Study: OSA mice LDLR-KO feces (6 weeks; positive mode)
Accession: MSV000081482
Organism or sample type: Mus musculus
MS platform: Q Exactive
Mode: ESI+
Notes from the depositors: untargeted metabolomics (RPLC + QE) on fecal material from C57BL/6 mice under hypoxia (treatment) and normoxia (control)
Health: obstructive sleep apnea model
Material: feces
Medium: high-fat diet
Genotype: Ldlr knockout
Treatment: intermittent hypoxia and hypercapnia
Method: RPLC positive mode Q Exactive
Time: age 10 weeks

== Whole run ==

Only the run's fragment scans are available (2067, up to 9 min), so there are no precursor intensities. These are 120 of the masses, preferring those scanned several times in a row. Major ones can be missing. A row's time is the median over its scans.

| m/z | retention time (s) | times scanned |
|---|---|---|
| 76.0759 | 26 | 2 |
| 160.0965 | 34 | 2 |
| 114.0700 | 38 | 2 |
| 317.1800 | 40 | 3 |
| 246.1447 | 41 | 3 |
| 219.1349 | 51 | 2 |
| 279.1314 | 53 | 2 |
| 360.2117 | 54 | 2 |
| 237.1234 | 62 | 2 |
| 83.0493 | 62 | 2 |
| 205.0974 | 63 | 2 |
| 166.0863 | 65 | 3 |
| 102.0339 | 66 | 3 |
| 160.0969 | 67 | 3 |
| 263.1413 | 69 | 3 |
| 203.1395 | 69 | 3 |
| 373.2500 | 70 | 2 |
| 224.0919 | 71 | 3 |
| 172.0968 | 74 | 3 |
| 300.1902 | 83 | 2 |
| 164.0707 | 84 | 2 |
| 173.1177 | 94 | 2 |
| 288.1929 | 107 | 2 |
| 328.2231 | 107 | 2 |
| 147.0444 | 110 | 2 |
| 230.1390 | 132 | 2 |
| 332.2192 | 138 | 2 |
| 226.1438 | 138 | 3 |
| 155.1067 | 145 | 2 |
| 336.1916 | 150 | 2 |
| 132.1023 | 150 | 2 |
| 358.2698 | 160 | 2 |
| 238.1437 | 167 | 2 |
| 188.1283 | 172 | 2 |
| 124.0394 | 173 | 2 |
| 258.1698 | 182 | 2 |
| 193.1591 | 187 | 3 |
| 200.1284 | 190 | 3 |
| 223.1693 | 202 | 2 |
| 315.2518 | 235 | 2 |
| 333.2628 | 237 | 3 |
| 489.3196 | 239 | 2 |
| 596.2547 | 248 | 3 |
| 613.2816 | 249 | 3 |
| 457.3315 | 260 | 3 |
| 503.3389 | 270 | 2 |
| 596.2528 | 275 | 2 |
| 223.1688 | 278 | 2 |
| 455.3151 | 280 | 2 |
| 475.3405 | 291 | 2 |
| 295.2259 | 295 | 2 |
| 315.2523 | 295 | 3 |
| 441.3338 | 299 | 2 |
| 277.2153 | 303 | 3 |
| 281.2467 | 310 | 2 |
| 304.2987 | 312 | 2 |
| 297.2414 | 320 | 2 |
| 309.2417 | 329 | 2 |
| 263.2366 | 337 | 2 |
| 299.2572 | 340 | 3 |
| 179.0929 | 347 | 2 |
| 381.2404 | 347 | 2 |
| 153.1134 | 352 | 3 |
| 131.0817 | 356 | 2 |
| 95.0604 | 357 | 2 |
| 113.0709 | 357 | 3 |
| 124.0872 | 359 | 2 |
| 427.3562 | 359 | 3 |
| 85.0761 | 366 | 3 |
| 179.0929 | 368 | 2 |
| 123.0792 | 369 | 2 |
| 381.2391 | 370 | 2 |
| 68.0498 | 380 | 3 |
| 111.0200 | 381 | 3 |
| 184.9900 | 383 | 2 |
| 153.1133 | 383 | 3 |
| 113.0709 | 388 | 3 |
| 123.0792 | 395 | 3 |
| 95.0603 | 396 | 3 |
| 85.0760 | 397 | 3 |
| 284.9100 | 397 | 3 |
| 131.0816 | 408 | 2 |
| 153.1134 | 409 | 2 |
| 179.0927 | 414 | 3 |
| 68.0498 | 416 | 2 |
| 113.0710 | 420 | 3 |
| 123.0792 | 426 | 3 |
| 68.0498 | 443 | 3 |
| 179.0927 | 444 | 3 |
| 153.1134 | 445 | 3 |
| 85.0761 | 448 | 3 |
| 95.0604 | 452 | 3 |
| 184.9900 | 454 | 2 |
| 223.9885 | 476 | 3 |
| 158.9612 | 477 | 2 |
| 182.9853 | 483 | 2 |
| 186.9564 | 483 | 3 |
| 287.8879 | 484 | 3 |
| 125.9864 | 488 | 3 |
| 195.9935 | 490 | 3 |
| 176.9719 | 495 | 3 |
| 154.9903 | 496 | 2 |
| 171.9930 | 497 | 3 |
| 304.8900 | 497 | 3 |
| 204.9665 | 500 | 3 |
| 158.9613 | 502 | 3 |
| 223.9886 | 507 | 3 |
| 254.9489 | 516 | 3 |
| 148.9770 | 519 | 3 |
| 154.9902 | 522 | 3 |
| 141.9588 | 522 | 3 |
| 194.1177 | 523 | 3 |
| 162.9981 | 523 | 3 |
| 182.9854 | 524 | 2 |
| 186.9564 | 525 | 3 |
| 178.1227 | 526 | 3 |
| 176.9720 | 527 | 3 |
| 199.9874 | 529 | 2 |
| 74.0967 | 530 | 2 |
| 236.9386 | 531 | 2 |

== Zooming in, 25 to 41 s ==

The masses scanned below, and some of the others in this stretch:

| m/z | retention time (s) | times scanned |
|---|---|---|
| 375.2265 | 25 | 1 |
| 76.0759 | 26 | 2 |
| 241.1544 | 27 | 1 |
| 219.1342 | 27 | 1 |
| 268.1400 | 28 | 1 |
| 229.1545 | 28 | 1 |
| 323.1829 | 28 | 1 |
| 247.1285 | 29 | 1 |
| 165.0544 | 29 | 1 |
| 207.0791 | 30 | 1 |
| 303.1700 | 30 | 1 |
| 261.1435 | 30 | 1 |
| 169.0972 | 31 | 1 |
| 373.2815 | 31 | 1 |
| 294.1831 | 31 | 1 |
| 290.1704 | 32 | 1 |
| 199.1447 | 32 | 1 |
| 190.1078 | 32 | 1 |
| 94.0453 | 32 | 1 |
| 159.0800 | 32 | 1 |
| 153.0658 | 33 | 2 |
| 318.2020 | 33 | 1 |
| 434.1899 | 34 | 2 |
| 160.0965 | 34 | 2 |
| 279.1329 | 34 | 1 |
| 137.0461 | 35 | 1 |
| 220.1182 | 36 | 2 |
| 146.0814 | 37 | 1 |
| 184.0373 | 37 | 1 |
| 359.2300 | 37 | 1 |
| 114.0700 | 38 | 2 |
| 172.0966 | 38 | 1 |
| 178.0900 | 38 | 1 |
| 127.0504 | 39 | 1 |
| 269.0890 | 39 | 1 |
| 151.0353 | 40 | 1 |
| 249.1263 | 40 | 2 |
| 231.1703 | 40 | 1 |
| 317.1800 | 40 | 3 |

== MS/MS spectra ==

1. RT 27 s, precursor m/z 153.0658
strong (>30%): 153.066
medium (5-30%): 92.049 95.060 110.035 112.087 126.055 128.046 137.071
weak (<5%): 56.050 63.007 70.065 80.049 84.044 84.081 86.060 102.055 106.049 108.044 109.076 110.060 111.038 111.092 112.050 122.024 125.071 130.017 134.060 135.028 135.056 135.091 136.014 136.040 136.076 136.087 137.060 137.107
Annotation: Ion C7H9N2O2+, likely [M+H]+ of C7H8N2O2; structure open.

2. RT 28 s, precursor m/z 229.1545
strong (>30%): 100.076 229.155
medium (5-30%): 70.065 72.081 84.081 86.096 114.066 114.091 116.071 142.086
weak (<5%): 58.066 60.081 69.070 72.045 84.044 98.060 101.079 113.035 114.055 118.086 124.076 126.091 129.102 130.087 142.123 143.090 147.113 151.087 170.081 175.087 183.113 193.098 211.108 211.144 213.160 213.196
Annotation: Ion formula C11H21N2O3+; adduct and structure open.
Peak assignments:
- 229.155 precursor
- 183.113 C9H15N2O2+ loss of C2H6O
- 142.123 C8H16NO+ loss of C3H5NO2
- 142.086 C7H12NO2+ loss of C4H9NO
- 130.087 C6H12NO2+ loss of C5H9NO
- 129.102 C6H13N2O+
- 126.091 C7H12NO+
- 124.076 C7H10NO+
- 118.086 C5H12NO2+
- 116.071 C5H10NO2+
- 114.091 C6H12NO+
- 100.076 C5H10NO+
- 86.096 C5H12N+
- 84.081 C5H10N+
- 84.044 C4H6NO+
- 72.081 C4H10N+
- 70.065 C4H8N+
- 60.081 C3H10N+

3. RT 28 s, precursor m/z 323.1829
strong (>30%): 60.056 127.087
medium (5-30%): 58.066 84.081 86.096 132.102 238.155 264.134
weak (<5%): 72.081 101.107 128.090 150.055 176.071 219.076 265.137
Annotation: Best ion formula, uncertain: C14H23N6O3+.
Peak assignments:
- 264.134 C13H18N3O3+ loss of CH5N3
- 238.155 C12H20N3O2+ loss of C2H3N3O
- 132.102 C6H14NO2+
- 127.087 C6H11N2O+
- 86.096 C5H12N+
- 84.081 C5H10N+
- 58.066 C3H8N+

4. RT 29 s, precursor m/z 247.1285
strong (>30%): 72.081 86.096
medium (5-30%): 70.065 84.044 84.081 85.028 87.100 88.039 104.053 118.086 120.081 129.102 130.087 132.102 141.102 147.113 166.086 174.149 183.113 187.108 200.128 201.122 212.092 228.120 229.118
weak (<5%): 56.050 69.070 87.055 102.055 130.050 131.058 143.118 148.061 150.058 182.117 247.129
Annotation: Tentatively H-glu-val-oh, CC(C)C(NC(=O)C(N)CCC(=O)O)C(=O)O or a related isomer (C10H18N2O5, [M+H]+). Class: Carboxylic acids and derivatives.
Peak assignments:
- 247.129 precursor
- 229.118 C10H17N2O4+ loss of H2O
- 212.092 C10H14NO4+ loss of H2O + NH3
- 201.122 C9H17N2O3+ loss of CH2O2
- 187.108 C8H15N2O3+ loss of C2H4O2
- 183.113 C9H15N2O2+ loss of CH2O2 + H2O
- 166.086 C9H12NO2+
- 148.061 C5H10NO4+ loss of C5H9NO
- 147.113 C6H15N2O2+
- 141.102 C7H13N2O+
- 132.102 C6H14NO2+
- 130.087 C6H12NO2+
- 129.102 C6H13N2O+
- 120.081 C8H10N+
- 118.086 C5H12NO2+
- 102.055 C4H8NO2+
- 88.039 C3H6NO2+
- 87.055 C3H7N2O+
- 86.096 C5H12N+
- 85.028 C4H5O2+
- 84.081 C5H10N+
- 84.044 C4H6NO+
- 72.081 C4H10N+
- 70.065 C4H8N+
- 69.070 C5H9+
Structure candidates for C10H18N2O5 [M+H]+, most likely first:
- H-glu-val-oh, CC(C)C(NC(=O)C(N)CCC(=O)O)C(=O)O (42%)
- gamma-glutamylvaline, CC(C)C(NC(=O)CCC(N)C(=O)O)C(=O)O (11%)
- other (47%)

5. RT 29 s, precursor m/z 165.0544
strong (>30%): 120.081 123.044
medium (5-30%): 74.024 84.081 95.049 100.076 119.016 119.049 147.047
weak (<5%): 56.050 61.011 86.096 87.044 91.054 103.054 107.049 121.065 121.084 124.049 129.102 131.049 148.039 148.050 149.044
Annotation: Mass differences fit C2H2O to 123.044, CH2O2 to 119.049.

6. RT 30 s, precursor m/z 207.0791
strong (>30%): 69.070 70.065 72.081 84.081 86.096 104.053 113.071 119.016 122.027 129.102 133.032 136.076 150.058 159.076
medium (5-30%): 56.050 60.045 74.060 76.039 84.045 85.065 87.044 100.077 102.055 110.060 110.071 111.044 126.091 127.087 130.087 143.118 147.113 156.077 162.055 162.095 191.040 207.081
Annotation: Likely Glycylmethionine, CSCCC(NC(=O)CN)C(=O)O or a close isomer (C7H14N2O3S, [M+H]+).
Peak assignments:
- 207.081 precursor
- 159.076 C6H11N2O3+ loss of CH4S
- 150.058 C5H12NO2S+ loss of C2H3NO
- 147.113 C6H15N2O2+ loss of COS
- 143.118 C7H15N2O+ loss of O2S
- 133.032 C5H9O2S+ loss of C2H6N2O
- 130.087 C6H12NO2+ loss of CH3NOS
- 129.102 C6H13N2O+ loss of CH2O2S
- 127.087 C6H11N2O+ loss of CH4O2S
- 126.091 C7H12NO+ loss of H3NO2S
- 122.027 C3H8NO2S+ loss of C4H7NO
- 119.016 C4H7O2S+ loss of C3H8N2O
- 113.071 C5H9N2O+ loss of C2H6O2S
- 111.044 C6H7O2+
- 110.060 C6H8NO+
- 104.053 C4H10NS+
- 102.055 C4H8NO2+
- 100.077 C5H10NO+
- 87.044 C4H7O2+
- 86.096 C5H12N+
- 85.065 C5H9O+
- 84.081 C5H10N+
- 84.045 C4H6NO+
- 76.039 C2H6NO2+
- 74.060 C3H8NO+
- 72.081 C4H10N+
- 70.065 C4H8N+
- 69.070 C5H9+
- 60.045 C2H6NO+
- 56.050 C3H6N+

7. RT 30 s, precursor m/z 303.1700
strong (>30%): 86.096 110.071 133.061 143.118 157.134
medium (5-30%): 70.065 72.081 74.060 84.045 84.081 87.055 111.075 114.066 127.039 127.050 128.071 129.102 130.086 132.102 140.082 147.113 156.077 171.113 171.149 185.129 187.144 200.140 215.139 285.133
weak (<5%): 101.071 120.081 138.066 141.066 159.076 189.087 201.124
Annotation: Formula candidates: C17H23N2O3+, score 0.53. Top candidate: [M+H]+ of C17H22N2O3. Assuming C17H23N2O3+: peaks explained: 215.139 C10H19N2O3+, 201.124 C9H17N2O3+, 187.144 C9H19N2O2+, 185.129 C9H17N2O2+, 171.149 C9H19N2O+, 171.113 C8H15N2O2+, 159.076 C6H11N2O3+, 157.134 C8H17N2O+, 147.113 C6H15N2O2+, 143.118 C7H15N2O+, 141.066 C6H9N2O2+, 133.061 C4H9N2O3+, 132.102 C6H14NO2+, 130.086 C6H12NO2+, 129.102 C6H13N2O+, 128.071 C6H10NO2+, 127.050 C5H7N2O2+, 127.039 C6H7O3+, 120.081 C8H10N+, 101.071 C4H9N2O+, 87.055 C3H7N2O+, 86.096 C5H12N+, 84.081 C5H10N+, 84.045 C4H6NO+, 74.060 C3H8NO+, 72.081 C4H10N+, 70.065 C4H8N+.

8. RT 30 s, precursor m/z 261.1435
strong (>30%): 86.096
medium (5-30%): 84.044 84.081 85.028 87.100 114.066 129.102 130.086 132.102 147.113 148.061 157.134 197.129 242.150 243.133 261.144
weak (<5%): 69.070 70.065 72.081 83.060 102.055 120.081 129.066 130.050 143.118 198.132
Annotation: Ion C11H21N2O5+, likely [M+H]+ of C11H20N2O5; structure open. Class: Carboxylic acids and derivatives.
Peak assignments:
- 261.144 precursor
- 243.133 C11H19N2O4+ loss of H2O
- 197.129 C10H17N2O2+ loss of CH2O2 + H2O
- 157.134 C8H17N2O+
- 148.061 C5H10NO4+
- 147.113 C6H15N2O2+
- 132.102 C6H14NO2+
- 130.086 C6H12NO2+
- 130.050 C5H8NO3+
- 129.102 C6H13N2O+
- 102.055 C4H8NO2+
- 86.096 C5H12N+
- 85.028 C4H5O2+
- 84.081 C5H10N+
- 84.044 C4H6NO+
- 83.060 C4H7N2+
Structure candidates for C11H20N2O5 [M+H]+, most likely first:
- Glu-Leu, CC(C)CC(NC(=O)C(N)CCC(=O)O)C(=O)O (19%)
- glutamylisoleucine, CCC(C)C(NC(=O)C(N)CCC(=O)O)C(=O)O (10%)
- other (71%)

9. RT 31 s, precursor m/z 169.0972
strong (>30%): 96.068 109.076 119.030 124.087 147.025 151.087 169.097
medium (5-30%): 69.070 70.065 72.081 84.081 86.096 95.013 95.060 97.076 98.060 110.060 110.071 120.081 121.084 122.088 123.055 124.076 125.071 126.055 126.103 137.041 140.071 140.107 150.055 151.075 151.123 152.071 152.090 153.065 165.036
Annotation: Ion C8H13N2O2+, likely [M+H]+ of C8H12N2O2; structure open.
Peak assignments:
- 169.097 precursor
- 153.065 C7H9N2O2+ loss of CH4
- 152.071 C8H10NO2+ loss of NH3
- 151.087 C8H11N2O+ loss of H2O
- 140.071 C7H10NO2+ loss of CH3N
- 126.055 C6H8NO2+ loss of C2H5N
- 125.071 C6H9N2O+ loss of C2H4O
- 124.076 C7H10NO+ loss of CH3NO
- 123.055 C6H7N2O+ loss of C2H6O
- 110.060 C6H8NO+ loss of C2H5NO
- 109.076 C6H9N2+ loss of C2H4O2
- 98.060 C5H8NO+ loss of C3H5NO
- 97.076 C5H9N2+ loss of C3H4O2
- 95.060 C5H7N2+ loss of C3H6O2
- 95.013 C5H3O2+ loss of C3H10N2
- 86.096 C5H12N+ loss of C3HNO2
- 84.081 C5H10N+ loss of C3H3NO2
- 72.081 C4H10N+ loss of C4H3NO2
- 70.065 C4H8N+ loss of C4H5NO2
- 69.070 C5H9+

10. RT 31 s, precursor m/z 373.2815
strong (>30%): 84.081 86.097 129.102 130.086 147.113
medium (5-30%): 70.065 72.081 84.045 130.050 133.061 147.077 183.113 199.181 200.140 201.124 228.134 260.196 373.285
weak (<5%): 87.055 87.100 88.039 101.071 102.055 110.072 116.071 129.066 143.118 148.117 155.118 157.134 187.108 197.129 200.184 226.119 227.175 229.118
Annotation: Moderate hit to isoleucylisoleucyllysine, C(CCN)CC(NC(=O)C(NC(=O)C(N)C(C)CC)C(C)CC)C(=O)O; C18H36N4O4 as [M+H]+. The formula is firmer than the structure. Class: Polypeptides.
Peak assignments:
- 373.285 precursor
- 260.196 C12H26N3O3+
- 227.175 C12H23N2O2+
- 199.181 C11H23N2O+
- 183.113 C9H15N2O2+
- 147.113 C6H15N2O2+
- 130.086 C6H12NO2+
- 130.050 C5H8NO3+
- 129.102 C6H13N2O+
- 116.071 C5H10NO2+
- 110.072 C5H8N3+
- 102.055 C4H8NO2+
- 86.097 C5H12N+
- 84.081 C5H10N+
- 84.045 C4H6NO+
- 72.081 C4H10N+
- 70.065 C4H8N+

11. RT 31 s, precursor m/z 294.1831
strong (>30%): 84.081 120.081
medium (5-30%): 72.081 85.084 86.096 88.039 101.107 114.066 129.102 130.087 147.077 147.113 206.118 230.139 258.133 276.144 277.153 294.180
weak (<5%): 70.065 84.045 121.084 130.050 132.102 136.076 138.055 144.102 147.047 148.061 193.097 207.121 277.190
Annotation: Tentatively Lysylphenylalanine, NCCCCC(N)C(=O)NC(Cc1ccccc1)C(=O)O or a related isomer (C15H23N3O3, [M+H]+). Class: Carboxylic acids and derivatives.
Peak assignments:
- 294.180 precursor
- 277.153 C15H21N2O3+ loss of NH3
- 206.118 C12H16NO2+ loss of C3H8N2O
- 147.113 C6H15N2O2+
- 147.077 C5H11N2O3+
- 136.076 C8H10NO+
- 130.087 C6H12NO2+
- 130.050 C5H8NO3+
- 129.102 C6H13N2O+
- 120.081 C8H10N+
- 114.066 C4H8N3O+
- 101.107 C5H13N2+
- 88.039 C3H6NO2+
- 86.096 C5H12N+
- 84.081 C5H10N+
- 72.081 C4H10N+
- 70.065 C4H8N+

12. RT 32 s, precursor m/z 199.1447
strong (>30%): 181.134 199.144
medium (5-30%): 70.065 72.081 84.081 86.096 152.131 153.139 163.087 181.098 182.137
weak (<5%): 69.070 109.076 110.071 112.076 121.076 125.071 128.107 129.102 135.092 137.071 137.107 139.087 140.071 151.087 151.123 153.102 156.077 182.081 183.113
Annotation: Ion C10H19N2O2+, likely [M+H]+ of C10H18N2O2; structure open.
Peak assignments:
- 199.144 precursor
- 181.134 C10H17N2O+ loss of H2O
- 153.139 C9H17N2+ loss of CH2O2
- 135.092 C8H11N2+
- 128.107 C7H14NO+ loss of C3H5NO
- 121.076 C7H9N2+
- 86.096 C5H12N+
- 84.081 C5H10N+
- 72.081 C4H10N+
- 70.065 C4H8N+

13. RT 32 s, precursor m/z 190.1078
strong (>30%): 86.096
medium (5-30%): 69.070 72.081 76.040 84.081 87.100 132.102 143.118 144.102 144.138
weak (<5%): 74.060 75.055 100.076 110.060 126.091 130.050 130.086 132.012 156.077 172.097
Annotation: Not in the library, but it fragments like Gly-Ile (CCC(C)C(NC(=O)CN)C(=O)O) offset by +0.9840 = +O -HN. 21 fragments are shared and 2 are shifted. Ion C8H16NO4+, neutral C8H15NO4. Likely change: NH replaced by O (such as amide to acid). Treat the relationship as a lead only.
Peak assignments:
- 172.097 C8H14NO3+ loss of H2O
- 144.102 C7H14NO2+ loss of CH2O2
- 132.102 C6H14NO2+ loss of C2H2O2
- 130.086 C6H12NO2+ loss of C2H4O2
- 130.050 C5H8NO3+ loss of C3H8O
- 126.091 C7H12NO+ loss of CH2O2 + H2O
- 86.096 C5H12N+
- 84.081 C5H10N+
- 76.040 C2H6NO2+
- 74.060 C3H8NO+
- 72.081 C4H10N+
- 69.070 C5H9+

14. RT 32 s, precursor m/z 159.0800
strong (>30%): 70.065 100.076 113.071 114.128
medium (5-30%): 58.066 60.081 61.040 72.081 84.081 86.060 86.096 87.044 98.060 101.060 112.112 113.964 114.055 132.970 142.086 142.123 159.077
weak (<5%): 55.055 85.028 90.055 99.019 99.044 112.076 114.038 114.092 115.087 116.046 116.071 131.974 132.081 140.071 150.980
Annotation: Fragments with one fitting formula: 112.112 C7H14N+, 86.096 C5H12N+, 84.081 C5H10N+.

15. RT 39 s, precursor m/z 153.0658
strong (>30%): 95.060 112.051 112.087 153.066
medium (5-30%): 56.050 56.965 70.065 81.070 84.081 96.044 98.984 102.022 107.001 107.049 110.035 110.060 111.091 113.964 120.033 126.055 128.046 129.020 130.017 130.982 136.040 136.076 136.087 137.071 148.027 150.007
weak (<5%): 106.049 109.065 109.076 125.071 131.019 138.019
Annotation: Ion C7H9N2O2+, likely [M+H]+ of C7H8N2O2; structure open.

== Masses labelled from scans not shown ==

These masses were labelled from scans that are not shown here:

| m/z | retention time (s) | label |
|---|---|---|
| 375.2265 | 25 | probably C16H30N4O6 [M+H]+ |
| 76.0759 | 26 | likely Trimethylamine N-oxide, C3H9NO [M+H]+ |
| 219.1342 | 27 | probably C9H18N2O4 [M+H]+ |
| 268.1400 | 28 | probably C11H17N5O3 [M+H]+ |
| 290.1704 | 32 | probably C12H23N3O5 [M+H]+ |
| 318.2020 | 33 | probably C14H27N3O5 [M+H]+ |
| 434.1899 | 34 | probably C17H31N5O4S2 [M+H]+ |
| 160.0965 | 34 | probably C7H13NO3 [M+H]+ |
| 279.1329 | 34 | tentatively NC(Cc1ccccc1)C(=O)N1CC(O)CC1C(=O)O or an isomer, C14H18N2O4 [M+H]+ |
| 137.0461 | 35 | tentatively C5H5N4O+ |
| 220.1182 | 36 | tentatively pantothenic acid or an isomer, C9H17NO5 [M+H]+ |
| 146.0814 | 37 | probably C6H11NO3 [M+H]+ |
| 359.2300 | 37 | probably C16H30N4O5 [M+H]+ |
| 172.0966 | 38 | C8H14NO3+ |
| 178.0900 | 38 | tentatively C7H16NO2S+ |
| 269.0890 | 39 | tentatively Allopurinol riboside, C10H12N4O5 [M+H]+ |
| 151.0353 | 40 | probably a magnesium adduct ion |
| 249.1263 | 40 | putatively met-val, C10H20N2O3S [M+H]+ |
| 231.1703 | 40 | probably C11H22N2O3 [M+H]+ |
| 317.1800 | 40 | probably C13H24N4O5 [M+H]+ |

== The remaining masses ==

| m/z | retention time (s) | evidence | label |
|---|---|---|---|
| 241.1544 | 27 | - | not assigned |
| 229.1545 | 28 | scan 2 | C11H21N2O3+ |
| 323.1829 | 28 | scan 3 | tentatively C14H23N6O3+ |
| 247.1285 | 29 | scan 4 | tentatively H-glu-val-oh or an isomer, C10H18N2O5 [M+H]+ |
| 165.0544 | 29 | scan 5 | not assigned |
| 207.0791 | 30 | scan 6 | likely Glycylmethionine or an isomer, C7H14N2O3S [M+H]+ |
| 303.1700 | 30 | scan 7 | not assigned |
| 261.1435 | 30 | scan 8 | probably C11H20N2O5 [M+H]+ |
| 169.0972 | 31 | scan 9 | probably C8H12N2O2 [M+H]+ |
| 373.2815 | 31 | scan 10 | tentatively isoleucylisoleucyllysine or an isomer, C18H36N4O4 [M+H]+ |
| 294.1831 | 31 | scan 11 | tentatively Lysylphenylalanine or an isomer, C15H23N3O3 [M+H]+ |
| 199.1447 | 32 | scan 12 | probably C10H18N2O2 [M+H]+ |
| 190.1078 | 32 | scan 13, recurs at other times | C8H16NO4+ (perhaps background, or a peak's tail) |
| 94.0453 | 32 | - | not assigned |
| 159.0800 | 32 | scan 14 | not assigned |
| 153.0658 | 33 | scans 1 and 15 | probably C7H8N2O2 [M+H]+ |
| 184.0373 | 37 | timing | probably [M+K]+ of the molecule that gives 146.0814 (C6H11NO3) |
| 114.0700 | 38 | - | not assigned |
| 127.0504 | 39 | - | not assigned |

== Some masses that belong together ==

- At 37 s, 2 masses probably come from one molecule, C6H11NO3: 146.0814 [M+H]+ and 184.0373 [M+K]+.